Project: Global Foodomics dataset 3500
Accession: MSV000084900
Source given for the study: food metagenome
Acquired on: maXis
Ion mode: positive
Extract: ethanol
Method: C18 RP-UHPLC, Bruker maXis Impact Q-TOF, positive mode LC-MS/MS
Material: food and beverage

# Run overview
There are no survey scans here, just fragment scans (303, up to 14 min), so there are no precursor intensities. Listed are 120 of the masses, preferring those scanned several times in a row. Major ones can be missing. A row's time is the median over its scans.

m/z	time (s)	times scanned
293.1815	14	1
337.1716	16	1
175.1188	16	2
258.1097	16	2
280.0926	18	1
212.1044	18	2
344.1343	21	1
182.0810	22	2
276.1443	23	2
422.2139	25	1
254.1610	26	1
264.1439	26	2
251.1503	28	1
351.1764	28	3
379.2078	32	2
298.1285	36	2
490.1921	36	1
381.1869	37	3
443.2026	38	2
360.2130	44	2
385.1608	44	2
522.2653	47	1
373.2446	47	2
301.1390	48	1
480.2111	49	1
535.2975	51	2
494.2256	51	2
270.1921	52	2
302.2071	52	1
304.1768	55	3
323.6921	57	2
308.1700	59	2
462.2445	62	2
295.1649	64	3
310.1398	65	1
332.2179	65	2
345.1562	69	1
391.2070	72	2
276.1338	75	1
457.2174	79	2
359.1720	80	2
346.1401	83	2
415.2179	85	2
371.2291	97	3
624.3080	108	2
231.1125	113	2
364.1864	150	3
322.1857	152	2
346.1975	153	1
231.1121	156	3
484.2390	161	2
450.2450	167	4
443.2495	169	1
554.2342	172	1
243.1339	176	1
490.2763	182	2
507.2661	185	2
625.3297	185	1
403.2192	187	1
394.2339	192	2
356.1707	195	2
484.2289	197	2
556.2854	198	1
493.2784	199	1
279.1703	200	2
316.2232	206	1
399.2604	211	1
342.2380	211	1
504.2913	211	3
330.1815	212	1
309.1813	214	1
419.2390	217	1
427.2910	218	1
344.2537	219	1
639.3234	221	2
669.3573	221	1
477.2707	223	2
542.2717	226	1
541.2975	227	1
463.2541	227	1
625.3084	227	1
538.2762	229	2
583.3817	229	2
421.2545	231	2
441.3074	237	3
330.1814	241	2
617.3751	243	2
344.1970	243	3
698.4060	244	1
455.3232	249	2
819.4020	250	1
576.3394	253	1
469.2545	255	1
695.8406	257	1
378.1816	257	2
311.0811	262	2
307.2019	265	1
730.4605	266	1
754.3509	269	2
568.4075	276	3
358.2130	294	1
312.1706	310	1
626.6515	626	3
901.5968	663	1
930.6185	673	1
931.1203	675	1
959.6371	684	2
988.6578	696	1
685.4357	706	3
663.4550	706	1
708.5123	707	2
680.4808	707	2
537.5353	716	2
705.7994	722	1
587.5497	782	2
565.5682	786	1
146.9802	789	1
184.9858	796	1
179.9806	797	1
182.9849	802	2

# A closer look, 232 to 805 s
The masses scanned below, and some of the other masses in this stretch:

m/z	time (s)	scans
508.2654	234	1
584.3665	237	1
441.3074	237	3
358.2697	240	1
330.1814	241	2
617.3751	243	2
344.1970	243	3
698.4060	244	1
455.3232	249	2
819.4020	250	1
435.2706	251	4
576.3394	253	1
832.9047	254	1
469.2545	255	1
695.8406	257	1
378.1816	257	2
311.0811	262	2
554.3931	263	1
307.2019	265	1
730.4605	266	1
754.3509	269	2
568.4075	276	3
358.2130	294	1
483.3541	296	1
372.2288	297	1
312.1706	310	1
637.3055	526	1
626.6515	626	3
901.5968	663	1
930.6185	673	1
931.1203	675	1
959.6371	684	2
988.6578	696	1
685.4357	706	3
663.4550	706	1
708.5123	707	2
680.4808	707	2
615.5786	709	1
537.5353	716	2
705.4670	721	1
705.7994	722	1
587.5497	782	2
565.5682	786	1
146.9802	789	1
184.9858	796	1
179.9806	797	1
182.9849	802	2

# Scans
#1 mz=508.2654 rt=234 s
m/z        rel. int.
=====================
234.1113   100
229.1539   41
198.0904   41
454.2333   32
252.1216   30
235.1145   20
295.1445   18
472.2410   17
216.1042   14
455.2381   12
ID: Precursor loses 3 H2O to 454.2333.

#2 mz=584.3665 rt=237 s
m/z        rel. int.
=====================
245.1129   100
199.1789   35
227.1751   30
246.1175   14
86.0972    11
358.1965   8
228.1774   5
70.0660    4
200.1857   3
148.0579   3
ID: Likely formula C28H49N5O8 ([M+H]+, ion C28H50N5O8+).
Assigned peaks:
- 358.1965 = C16H28N3O6+
- 245.1129 = C10H17N2O5+
- 227.1751 = C12H23N2O2+
- 86.0972 = C5H12N+
- 70.0660 = C4H8N+

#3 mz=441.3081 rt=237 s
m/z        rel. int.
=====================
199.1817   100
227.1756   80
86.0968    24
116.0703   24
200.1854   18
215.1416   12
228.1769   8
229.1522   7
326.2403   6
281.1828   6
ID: Likely formula C22H40N4O5 ([M+H]+, ion C22H41N4O5+).
Assigned peaks:
- 281.1828 = C10H25N4O5+
- 227.1756 = C12H23N2O2+
- 215.1416 = C13H17N3+•
- 116.0703 = C5H10NO2+
- 86.0968 = C5H12N+

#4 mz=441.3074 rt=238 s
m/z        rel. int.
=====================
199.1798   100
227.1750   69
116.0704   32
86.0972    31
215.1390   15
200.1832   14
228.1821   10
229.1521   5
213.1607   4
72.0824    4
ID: Likely formula C22H40N4O5 ([M+H]+, ion C22H41N4O5+).
Assigned peaks:
- 227.1750 = C12H23N2O2+
- 215.1390 = C10H19N2O3+
- 213.1607 = C11H21N2O2+
- 199.1798 = C11H23N2O+
- 116.0704 = C5H10NO2+
- 86.0972 = C5H12N+

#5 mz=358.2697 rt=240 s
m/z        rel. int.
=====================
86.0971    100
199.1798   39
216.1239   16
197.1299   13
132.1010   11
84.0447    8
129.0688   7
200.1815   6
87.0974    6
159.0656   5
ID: Likely formula C18H35N3O4 ([M+H]+, ion C18H36N3O4+).
Structure candidates for C18H35N3O4 [M+H]+, most likely first:
- Leu-leu-leu, CC(C)CC(N)C(=O)NC(CC(C)C)C(=O)NC(CC(C)C)C(=O)O, p=0.15
- Ile-Ile-Ile, CCC(C)C(N)C(=O)NC(C(=O)NC(C(=O)O)C(C)CC)C(C)CC, p=0.04
- not listed, p=0.81
Assigned peaks:
- 216.1239 = C10H18NO4+
- 199.1798 = C11H23N2O+
- 159.0656 = C7H11O4+
- 132.1010 = C6H14NO2+
- 86.0971 = C5H12N+
- 84.0447 = C4H6NO+

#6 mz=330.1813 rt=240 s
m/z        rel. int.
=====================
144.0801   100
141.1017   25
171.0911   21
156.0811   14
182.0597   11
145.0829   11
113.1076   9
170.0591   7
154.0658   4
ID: Likely formula C18H23N3O3 ([M+H]+, ion C18H24N3O3+).
Structure candidates for C18H23N3O3 [M+H]+, most likely first:
- CC(C)CC(NC(=O)C1Cc2c([nH]c3ccccc23)CN1)C(=O)O (in silico), p=0.10
- CCC(C)C(NC(=O)C1Cc2c([nH]c3ccccc23)CN1)C(=O)O (in silico), p=0.03
- not listed, p=0.87
Assigned peaks:
- 182.0597 = C12H8NO+
- 171.0911 = C11H11N2+
- 170.0591 = C11H8NO+
- 156.0811 = C11H10N+
- 154.0658 = C11H8N+
- 144.0801 = C10H10N+
- 141.1017 = C7H13N2O+
- 113.1076 = C6H13N2+

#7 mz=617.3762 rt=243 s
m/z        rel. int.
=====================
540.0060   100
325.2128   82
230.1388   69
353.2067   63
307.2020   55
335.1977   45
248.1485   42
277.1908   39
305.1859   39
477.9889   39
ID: No annotation.

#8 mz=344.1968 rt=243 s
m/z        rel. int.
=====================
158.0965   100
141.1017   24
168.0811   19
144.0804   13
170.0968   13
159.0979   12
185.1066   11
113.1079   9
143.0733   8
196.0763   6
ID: Likely formula C19H25N3O3 ([M+H]+, ion C19H26N3O3+).
Structure candidates for C19H25N3O3 [M+H]+, most likely first:
- CC(C)CC(NC(=O)C1Cc2c([nH]c3ccccc23)C(C)N1)C(=O)O (in silico), p=0.08
- CCC(C)C(NC(=O)C1Cc2c([nH]c3ccccc23)C(C)N1)C(=O)O (in silico), p=0.05
- not listed, p=0.87
Assigned peaks:
- 196.0763 = C13H10NO+
- 185.1066 = C12H13N2+
- 170.0968 = C12H12N+
- 168.0811 = C12H10N+
- 158.0965 = C11H12N+
- 144.0804 = C10H10N+
- 141.1017 = C7H13N2O+
- 113.1079 = C6H13N2+

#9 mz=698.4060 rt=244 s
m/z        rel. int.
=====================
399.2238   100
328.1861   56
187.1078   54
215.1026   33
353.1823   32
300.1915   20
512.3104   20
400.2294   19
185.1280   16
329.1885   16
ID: Ion formula probably C32H56N7O10+. A better scan would help confirm this.
Assigned peaks:
- 187.1078 = C8H15N2O3+
- 185.1280 = C9H17N2O2+

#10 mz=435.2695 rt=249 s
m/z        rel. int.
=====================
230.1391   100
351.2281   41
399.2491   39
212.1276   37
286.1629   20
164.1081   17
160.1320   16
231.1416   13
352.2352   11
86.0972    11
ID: Precursor loses 2 H2O to 399.2491. Fragments with one fitting formula: 86.0972 C5H12N+.

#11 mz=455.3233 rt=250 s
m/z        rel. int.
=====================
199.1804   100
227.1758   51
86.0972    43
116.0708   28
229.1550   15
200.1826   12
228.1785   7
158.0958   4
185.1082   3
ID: The ion is C23H43N4O5+.
Assigned peaks:
- 229.1550 = C11H21N2O3+
- 227.1758 = C12H23N2O2+
- 199.1804 = C11H23N2O+
- 158.0958 = C11H12N+
- 116.0708 = C5H10NO2+
- 86.0972 = C5H12N+

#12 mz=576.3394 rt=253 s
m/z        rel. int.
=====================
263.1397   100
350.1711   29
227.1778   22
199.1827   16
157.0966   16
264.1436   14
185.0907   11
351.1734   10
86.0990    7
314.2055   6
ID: Likely formula C29H45N5O7 ([M+H]+, ion C29H46N5O7+).
Assigned peaks:
- 350.1711 = C17H24N3O5+
- 314.2055 = C15H28N3O4+
- 263.1397 = C14H19N2O3+
- 185.0907 = C6H11N5O2+•
- 157.0966 = C7H13N2O2+

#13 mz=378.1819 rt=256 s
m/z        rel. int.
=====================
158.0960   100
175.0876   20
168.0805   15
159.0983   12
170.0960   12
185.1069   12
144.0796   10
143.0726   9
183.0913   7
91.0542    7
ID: Likely formula C22H23N3O3 ([M+H]+, ion C22H24N3O3+).
Structure candidates for C22H23N3O3 [M+H]+, most likely first:
- CC1NC(C(=O)NC(Cc2ccccc2)C(=O)O)Cc2c1[nH]c1ccccc21 (in silico), p=0.18
- not listed, p=0.82
Assigned peaks:
- 185.1069 = C12H13N2+
- 183.0913 = C12H11N2+
- 175.0876 = C10H11N2O+
- 170.0960 = C12H12N+
- 168.0805 = C12H10N+
- 158.0960 = C11H12N+
- 91.0542 = C7H7+

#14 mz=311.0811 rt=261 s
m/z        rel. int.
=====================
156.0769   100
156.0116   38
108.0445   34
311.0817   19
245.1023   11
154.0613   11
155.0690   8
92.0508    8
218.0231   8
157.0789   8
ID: Likely Sulfadimethoxine, COc1cc(NS(=O)(=O)c2ccc(N)cc2)nc(OC)n1 (C12H14N4O4S, [M+H]+). Likely class: Benzene and substituted derivatives.
Structure candidates for C12H14N4O4S [M+H]+, most likely first:
- Sulfadimethoxine, COc1cc(NS(=O)(=O)c2ccc(N)cc2)nc(OC)n1, p=0.79
- sulphamoprine, COc1cc(OC)nc(NS(=O)(=O)c2ccc(N)cc2)n1, p=0.09
- Sulfadoxine, COc1ncnc(NS(=O)(=O)c2ccc(N)cc2)c1OC, p=0.05
- not listed, p=0.07
Assigned peaks:
- 311.0817 = C12H15N4O4S+ precursor
- 245.1023 = C12H13N4O2+ (loss of H2O2S)
- 218.0231 = C6H8N3O4S+ (loss of C6H7N)
- 156.0769 = C6H10N3O2+
- 156.0116 = C6H6NO2S+
- 154.0613 = C6H8N3O2+
- 108.0445 = C6H6NO+

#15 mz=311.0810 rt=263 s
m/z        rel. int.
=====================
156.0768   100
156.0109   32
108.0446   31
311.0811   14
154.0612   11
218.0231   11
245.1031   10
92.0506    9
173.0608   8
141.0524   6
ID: Likely Sulfadimethoxine, COc1cc(NS(=O)(=O)c2ccc(N)cc2)nc(OC)n1 (C12H14N4O4S, [M+H]+).
Structure candidates for C12H14N4O4S [M+H]+, most likely first:
- Sulfadimethoxine, COc1cc(NS(=O)(=O)c2ccc(N)cc2)nc(OC)n1, p=0.79
- sulphamoprine, COc1cc(OC)nc(NS(=O)(=O)c2ccc(N)cc2)n1, p=0.09
- Sulfadoxine, COc1ncnc(NS(=O)(=O)c2ccc(N)cc2)c1OC, p=0.05
- not listed, p=0.07
Assigned peaks:
- 311.0811 = C12H15N4O4S+ precursor
- 245.1031 = C12H13N4O2+ (loss of H2O2S)
- 218.0231 = C6H8N3O4S+ (loss of C6H7N)
- 156.0768 = C6H10N3O2+
- 156.0109 = C6H6NO2S+
- 154.0612 = C6H8N3O2+
- 108.0446 = C6H6NO+

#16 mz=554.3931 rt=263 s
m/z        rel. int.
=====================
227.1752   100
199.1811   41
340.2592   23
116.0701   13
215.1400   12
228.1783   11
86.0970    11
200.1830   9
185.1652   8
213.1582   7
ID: Likely formula C28H51N5O6 ([M+H]+, ion C28H52N5O6+). A better scan would help confirm this.
Assigned peaks:
- 340.2592 = C18H34N3O3+
- 227.1752 = C12H23N2O2+
- 215.1400 = C10H19N2O3+
- 199.1811 = C11H23N2O+
- 185.1652 = C10H21N2O+
- 116.0701 = C5H10NO2+
- 86.0970 = C5H12N+

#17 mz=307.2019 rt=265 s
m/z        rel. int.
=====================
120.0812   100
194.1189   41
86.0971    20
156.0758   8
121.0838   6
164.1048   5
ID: Likely formula C17H26N2O3 ([M+H]+, ion C17H27N2O3+).
Structure candidates for C17H26N2O3 [M+H]+, most likely first:
- CCOC(=O)C(Cc1ccccc1)NC(=O)C(N)CC(C)C, p=0.07
- CCOC(=O)C(Cc1ccccc1)NC(=O)C(N)C(C)CC (in silico), p=0.06
- not listed, p=0.87
Assigned peaks:
- 120.0812 = C8H10N+
- 86.0971 = C5H12N+

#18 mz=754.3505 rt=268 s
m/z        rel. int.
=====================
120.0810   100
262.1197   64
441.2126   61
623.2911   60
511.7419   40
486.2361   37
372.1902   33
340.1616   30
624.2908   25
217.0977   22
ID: Fragments with one fitting formula: 120.0810 C8H10N+.

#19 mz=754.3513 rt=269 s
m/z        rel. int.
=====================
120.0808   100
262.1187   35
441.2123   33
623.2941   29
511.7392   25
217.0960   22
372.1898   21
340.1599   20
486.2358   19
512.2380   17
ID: Fragments with one fitting formula: 120.0808 C8H10N+.

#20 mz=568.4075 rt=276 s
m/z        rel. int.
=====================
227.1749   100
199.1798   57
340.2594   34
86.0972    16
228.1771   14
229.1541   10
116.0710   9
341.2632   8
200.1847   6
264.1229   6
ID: Likely formula C29H53N5O6 ([M+H]+, ion C29H54N5O6+).
Structure candidates for C29H53N5O6 [M+H]+, most likely first:
- CCC(C)C(N)C(=O)NC(CC(C)C)C(=O)NC(C(=O)NC(C(=O)N1CCCC1C(=O)O)C(C)CC)C(C)CC (in silico), p=0.07
- CCC(C)C(NC(=O)C(CC(C)C)NC(=O)C(N)CC(C)C)C(=O)NC(CC(C)C)C(=O)N1CCCC1C(=O)O (in silico), p=0.03
- not listed, p=0.90
Assigned peaks:
- 340.2594 = C18H34N3O3+
- 229.1541 = C11H21N2O3+
- 227.1749 = C12H23N2O2+
- 199.1798 = C11H23N2O+
- 116.0710 = C5H10NO2+
- 86.0972 = C5H12N+

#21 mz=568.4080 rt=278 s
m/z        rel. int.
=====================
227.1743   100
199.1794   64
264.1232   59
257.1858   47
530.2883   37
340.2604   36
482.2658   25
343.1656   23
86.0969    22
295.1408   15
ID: Ion formula probably C29H54N5O6+.
Structure candidates for C29H53N5O6 [M+H]+, most likely first:
- CCC(C)C(N)C(=O)NC(CC(C)C)C(=O)NC(C(=O)NC(C(=O)N1CCCC1C(=O)O)C(C)CC)C(C)CC (in silico), p=0.10
- not listed, p=0.90
Assigned peaks:
- 340.2604 = C18H34N3O3+
- 295.1408 = C13H19N4O4+
- 257.1858 = C13H25N2O3+
- 227.1743 = C12H23N2O2+
- 86.0969 = C5H12N+

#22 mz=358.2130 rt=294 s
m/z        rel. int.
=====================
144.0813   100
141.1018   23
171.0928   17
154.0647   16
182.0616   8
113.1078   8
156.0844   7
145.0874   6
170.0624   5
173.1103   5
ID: Likely formula C20H27N3O3 ([M+H]+, ion C20H28N3O3+). Likely class: Carboxylic acids and derivatives.
Assigned peaks:
- 154.0647 = C11H8N+
- 144.0813 = C10H10N+
- 141.1018 = C7H13N2O+
- 113.1078 = C6H13N2+

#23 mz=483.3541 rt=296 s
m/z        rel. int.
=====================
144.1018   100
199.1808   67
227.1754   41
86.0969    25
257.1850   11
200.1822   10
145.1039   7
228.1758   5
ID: Fragments with one fitting formula: 86.0969 C5H12N+. Formula candidates: C25H47N4O5+ 0.21.

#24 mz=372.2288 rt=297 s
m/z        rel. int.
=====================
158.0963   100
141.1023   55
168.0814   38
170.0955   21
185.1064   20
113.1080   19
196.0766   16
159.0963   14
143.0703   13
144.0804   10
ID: Likely formula C21H29N3O3 ([M+H]+, ion C21H30N3O3+).
Assigned peaks:
- 196.0766 = C13H10NO+
- 185.1064 = C12H13N2+
- 170.0955 = C12H12N+
- 168.0814 = C12H10N+
- 158.0963 = C11H12N+
- 144.0804 = C10H10N+
- 143.0703 = C7H11O3+
- 141.1023 = C7H13N2O+
- 113.1080 = C6H13N2+

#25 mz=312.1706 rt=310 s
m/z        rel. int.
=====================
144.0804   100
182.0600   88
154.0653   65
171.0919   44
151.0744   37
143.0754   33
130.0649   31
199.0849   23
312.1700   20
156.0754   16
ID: The ion is C18H22N3O2+.
Assigned peaks:
- 312.1700 = C18H22N3O2+ precursor
- 182.0600 = C12H8NO+
- 171.0919 = C11H11N2+
- 154.0653 = C11H8N+
- 144.0804 = C10H10N+
- 130.0649 = C9H8N+

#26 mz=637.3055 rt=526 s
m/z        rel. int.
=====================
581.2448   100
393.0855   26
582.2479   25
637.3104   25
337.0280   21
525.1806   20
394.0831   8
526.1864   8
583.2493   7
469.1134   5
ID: Ion formula probably C33H51O8P2+.
Structure candidates for C33H50O8P2 [M+H]+, most likely first:
- CC(C)(C)c1ccc(OP2(=O)OCC3(CO2)COP(=O)(Oc2ccc(C(C)(C)C)cc2C(C)(C)C)OC3)c(C(C)(C)C)c1, p=0.47
- not listed, p=0.53
Assigned peaks:
- 637.3104 = C33H51O8P2+ precursor
- 581.2448 = C29H43O8P2+ (loss of C4H8)
- 525.1806 = C25H35O8P2+
- 393.0855 = C15H23O8P2+

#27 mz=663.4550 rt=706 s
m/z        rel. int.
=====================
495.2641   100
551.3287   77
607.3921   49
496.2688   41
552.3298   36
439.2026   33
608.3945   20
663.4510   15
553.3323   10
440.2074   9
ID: Level 2: Tris(2,4-di-tert-butylphenyl)phosphate | C42H63O4P | [M+H]+ | CC(C)(C)c1ccc(OP(=O)(Oc2ccc(C(C)(C)C)cc2C(C)(C)C)Oc2ccc(C(C)(C)C)cc2C(C)(C)C)c(C(C)(C)C)c1.
Assigned peaks:
- 663.4510 = C42H64O4P+ precursor
- 607.3921 = C38H56O4P+ (loss of C4H8)
- 551.3287 = C34H48O4P+
- 495.2641 = C30H40O4P+
- 439.2026 = C26H32O4P+

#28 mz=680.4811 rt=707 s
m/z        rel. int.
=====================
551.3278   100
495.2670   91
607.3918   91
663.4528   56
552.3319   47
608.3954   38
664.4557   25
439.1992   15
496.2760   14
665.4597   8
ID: Elutes with scan 27, and the two masses fit one molecule, C42H63O4P, as [M+H]+ there and [M+NH4]+ here. Likely Tris(2,4-di-tert-butylphenyl)phosphate, CC(C)(C)c1ccc(OP(=O)(Oc2ccc(C(C)(C)C)cc2C(C)(C)C)Oc2ccc(C(C)(C)C)cc2C(C)(C)C)c(C(C)(C)C)c1 (C42H63O4P, [M+NH4]+).
Structure candidates for C42H63O4P [M+NH4]+, most likely first:
- Tris(2,4-di-tert-butylphenyl)phosphate, CC(C)(C)c1ccc(OP(=O)(Oc2ccc(C(C)(C)C)cc2C(C)(C)C)Oc2ccc(C(C)(C)C)cc2C(C)(C)C)c(C(C)(C)C)c1, p=0.80
- not listed, p=0.20
Assigned peaks:
- 663.4528 = C42H64O4P+ (loss of NH3)
- 607.3918 = C38H56O4P+ (loss of C4H11N)
- 551.3278 = C34H48O4P+
- 496.2760 = C30H41O4P+•
- 495.2670 = C30H40O4P+

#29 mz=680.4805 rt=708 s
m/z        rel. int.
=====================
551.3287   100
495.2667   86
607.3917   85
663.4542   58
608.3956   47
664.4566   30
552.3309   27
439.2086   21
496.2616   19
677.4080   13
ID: Appears at about the same time as scan 27, and together they fit one molecule, C42H63O4P, as [M+H]+ there and [M+NH4]+ here. Likely Tris(2,4-di-tert-butylphenyl)phosphate, CC(C)(C)c1ccc(OP(=O)(Oc2ccc(C(C)(C)C)cc2C(C)(C)C)Oc2ccc(C(C)(C)C)cc2C(C)(C)C)c(C(C)(C)C)c1 (C42H63O4P, [M+NH4]+).
Structure candidates for C42H63O4P [M+NH4]+, most likely first:
- Tris(2,4-di-tert-butylphenyl)phosphate, CC(C)(C)c1ccc(OP(=O)(Oc2ccc(C(C)(C)C)cc2C(C)(C)C)Oc2ccc(C(C)(C)C)cc2C(C)(C)C)c(C(C)(C)C)c1, p=0.80
- not listed, p=0.20
Assigned peaks:
- 663.4542 = C42H64O4P+ (loss of NH3)
- 608.3956 = C38H57O4P+•
- 607.3917 = C38H56O4P+ (loss of C4H11N)
- 551.3287 = C34H48O4P+
- 496.2616 = C29H39NO4P+
- 495.2667 = C30H40O4P+

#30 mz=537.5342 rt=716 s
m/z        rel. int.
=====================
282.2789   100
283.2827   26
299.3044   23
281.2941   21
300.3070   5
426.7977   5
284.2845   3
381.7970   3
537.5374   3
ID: Tentatively N-[2-(hexadecanoylamino)ethyl]hexadecanamide, CCCCCCCCCCCCCCCC(=O)NCCNC(=O)CCCCCCCCCCCCCCC or a related isomer (C34H68N2O2, [M+H]+). Likely class: Fatty Acyls.
Assigned peaks:
- 537.5374 = C34H69N2O2+ precursor
- 299.3044 = C18H39N2O+
- 282.2789 = C18H36NO+
- 281.2941 = C18H37N2+

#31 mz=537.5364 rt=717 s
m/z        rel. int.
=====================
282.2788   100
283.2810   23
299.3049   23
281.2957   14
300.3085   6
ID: Tentatively N-[2-(hexadecanoylamino)ethyl]hexadecanamide, CCCCCCCCCCCCCCCC(=O)NCCNC(=O)CCCCCCCCCCCCCCC or a related isomer (C34H68N2O2, [M+H]+).
Assigned peaks:
- 299.3049 = C18H39N2O+
- 282.2788 = C18H36NO+
- 281.2957 = C18H37N2+

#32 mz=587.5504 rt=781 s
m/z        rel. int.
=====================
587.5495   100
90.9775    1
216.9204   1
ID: Reads as inorganic or metal-containing ion. A better scan would help confirm this.

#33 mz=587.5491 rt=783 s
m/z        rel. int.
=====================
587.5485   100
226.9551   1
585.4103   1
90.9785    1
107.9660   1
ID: The ion is C36H72N2NaO2+. This ion alone may not settle the call.

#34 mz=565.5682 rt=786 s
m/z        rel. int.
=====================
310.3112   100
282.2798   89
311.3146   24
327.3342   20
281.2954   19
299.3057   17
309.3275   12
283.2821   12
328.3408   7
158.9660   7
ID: Tentatively N-[2-(hexadecanoylamino)ethyl]octadecanamide, CCCCCCCCCCCCCCCCCC(=O)NCCNC(=O)CCCCCCCCCCCCCCC or a related isomer (C36H72N2O2, [M+H]+).
Assigned peaks:
- 310.3112 = C20H40NO+
- 309.3275 = C20H41N2+
- 299.3057 = C18H39N2O+
- 282.2798 = C18H36NO+
- 281.2954 = C18H37N2+

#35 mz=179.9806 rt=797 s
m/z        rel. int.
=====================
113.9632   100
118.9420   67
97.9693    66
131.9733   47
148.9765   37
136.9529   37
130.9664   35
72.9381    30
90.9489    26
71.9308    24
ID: Reads as inorganic or metal-containing ion.

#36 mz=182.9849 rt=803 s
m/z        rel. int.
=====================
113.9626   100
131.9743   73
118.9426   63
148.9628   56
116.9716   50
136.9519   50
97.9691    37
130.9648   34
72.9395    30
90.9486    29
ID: Reads as inorganic or metal-containing ion.

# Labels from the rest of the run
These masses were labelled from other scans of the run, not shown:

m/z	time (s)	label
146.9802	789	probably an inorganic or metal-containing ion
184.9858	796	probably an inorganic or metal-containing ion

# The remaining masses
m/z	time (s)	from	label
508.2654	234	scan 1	unknown
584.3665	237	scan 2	probably C28H49N5O8 [M+H]+
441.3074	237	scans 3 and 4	probably C22H40N4O5 [M+H]+
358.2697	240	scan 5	probably C18H35N3O4 [M+H]+
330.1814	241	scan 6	probably C18H23N3O3 [M+H]+
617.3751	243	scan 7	unknown
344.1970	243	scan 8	probably C19H25N3O3 [M+H]+
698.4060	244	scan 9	tentatively C32H56N7O10+
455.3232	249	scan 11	C23H43N4O5+
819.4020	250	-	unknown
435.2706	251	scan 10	unknown
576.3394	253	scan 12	probably C29H45N5O7 [M+H]+
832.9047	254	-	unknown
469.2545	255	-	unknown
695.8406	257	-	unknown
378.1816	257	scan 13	probably C22H23N3O3 [M+H]+
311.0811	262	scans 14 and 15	likely Sulfadimethoxine, C12H14N4O4S [M+H]+, often an added standard
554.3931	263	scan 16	probably C28H51N5O6 [M+H]+
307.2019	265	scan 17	probably C17H26N2O3 [M+H]+
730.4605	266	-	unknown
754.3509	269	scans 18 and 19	unknown
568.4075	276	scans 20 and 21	probably C29H53N5O6 [M+H]+
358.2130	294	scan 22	probably C20H27N3O3 [M+H]+
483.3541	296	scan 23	unknown
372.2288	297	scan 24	probably C21H29N3O3 [M+H]+
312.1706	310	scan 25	C18H22N3O2+
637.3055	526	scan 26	tentatively C33H51O8P2+
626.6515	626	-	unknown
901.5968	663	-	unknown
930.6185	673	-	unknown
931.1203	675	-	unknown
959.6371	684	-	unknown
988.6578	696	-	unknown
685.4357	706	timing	probably [M+Na]+ of the molecule that gives 663.4550 (putatively Tris(2,4-di-tert-butylphenyl)phosphate), usually a lab contaminant
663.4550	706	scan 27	putatively Tris(2,4-di-tert-butylphenyl)phosphate, C42H63O4P [M+H]+, usually a lab contaminant
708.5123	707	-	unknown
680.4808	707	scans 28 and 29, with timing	probably [M+NH4]+ of the molecule that gives 663.4550 (putatively Tris(2,4-di-tert-butylphenyl)phosphate), usually a lab contaminant
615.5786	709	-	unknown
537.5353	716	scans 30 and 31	tentatively N-[2-(hexadecanoylamino)ethyl]hexadecanamide or an isomer, C34H68N2O2 [M+H]+, usually a lab contaminant
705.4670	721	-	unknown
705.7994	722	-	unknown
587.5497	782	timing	probably [M+Na]+ of the molecule that gives 565.5682 (tentatively N-[2-(hexadecanoylamino)ethyl]octadecanamide or an isomer), usually a lab contaminant
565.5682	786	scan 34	tentatively N-[2-(hexadecanoylamino)ethyl]octadecanamide or an isomer, C36H72N2O2 [M+H]+, usually a lab contaminant
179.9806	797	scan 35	probably an inorganic or metal-containing ion
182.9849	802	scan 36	probably an inorganic or metal-containing ion

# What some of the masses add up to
- At 706 s, 3 masses probably come from one molecule, putatively Tris(2,4-di-tert-butylphenyl)phosphate (C42H63O4P), usually a lab contaminant: 663.4550 [M+H]+, 685.4357 [M+Na]+ and 680.4808 [M+NH4]+.
- At 786 s, 2 masses probably come from one molecule, tentatively N-[2-(hexadecanoylamino)ethyl]octadecanamide or an isomer (C36H72N2O2), usually a lab contaminant: 565.5682 [M+H]+ and 587.5497 [M+Na]+.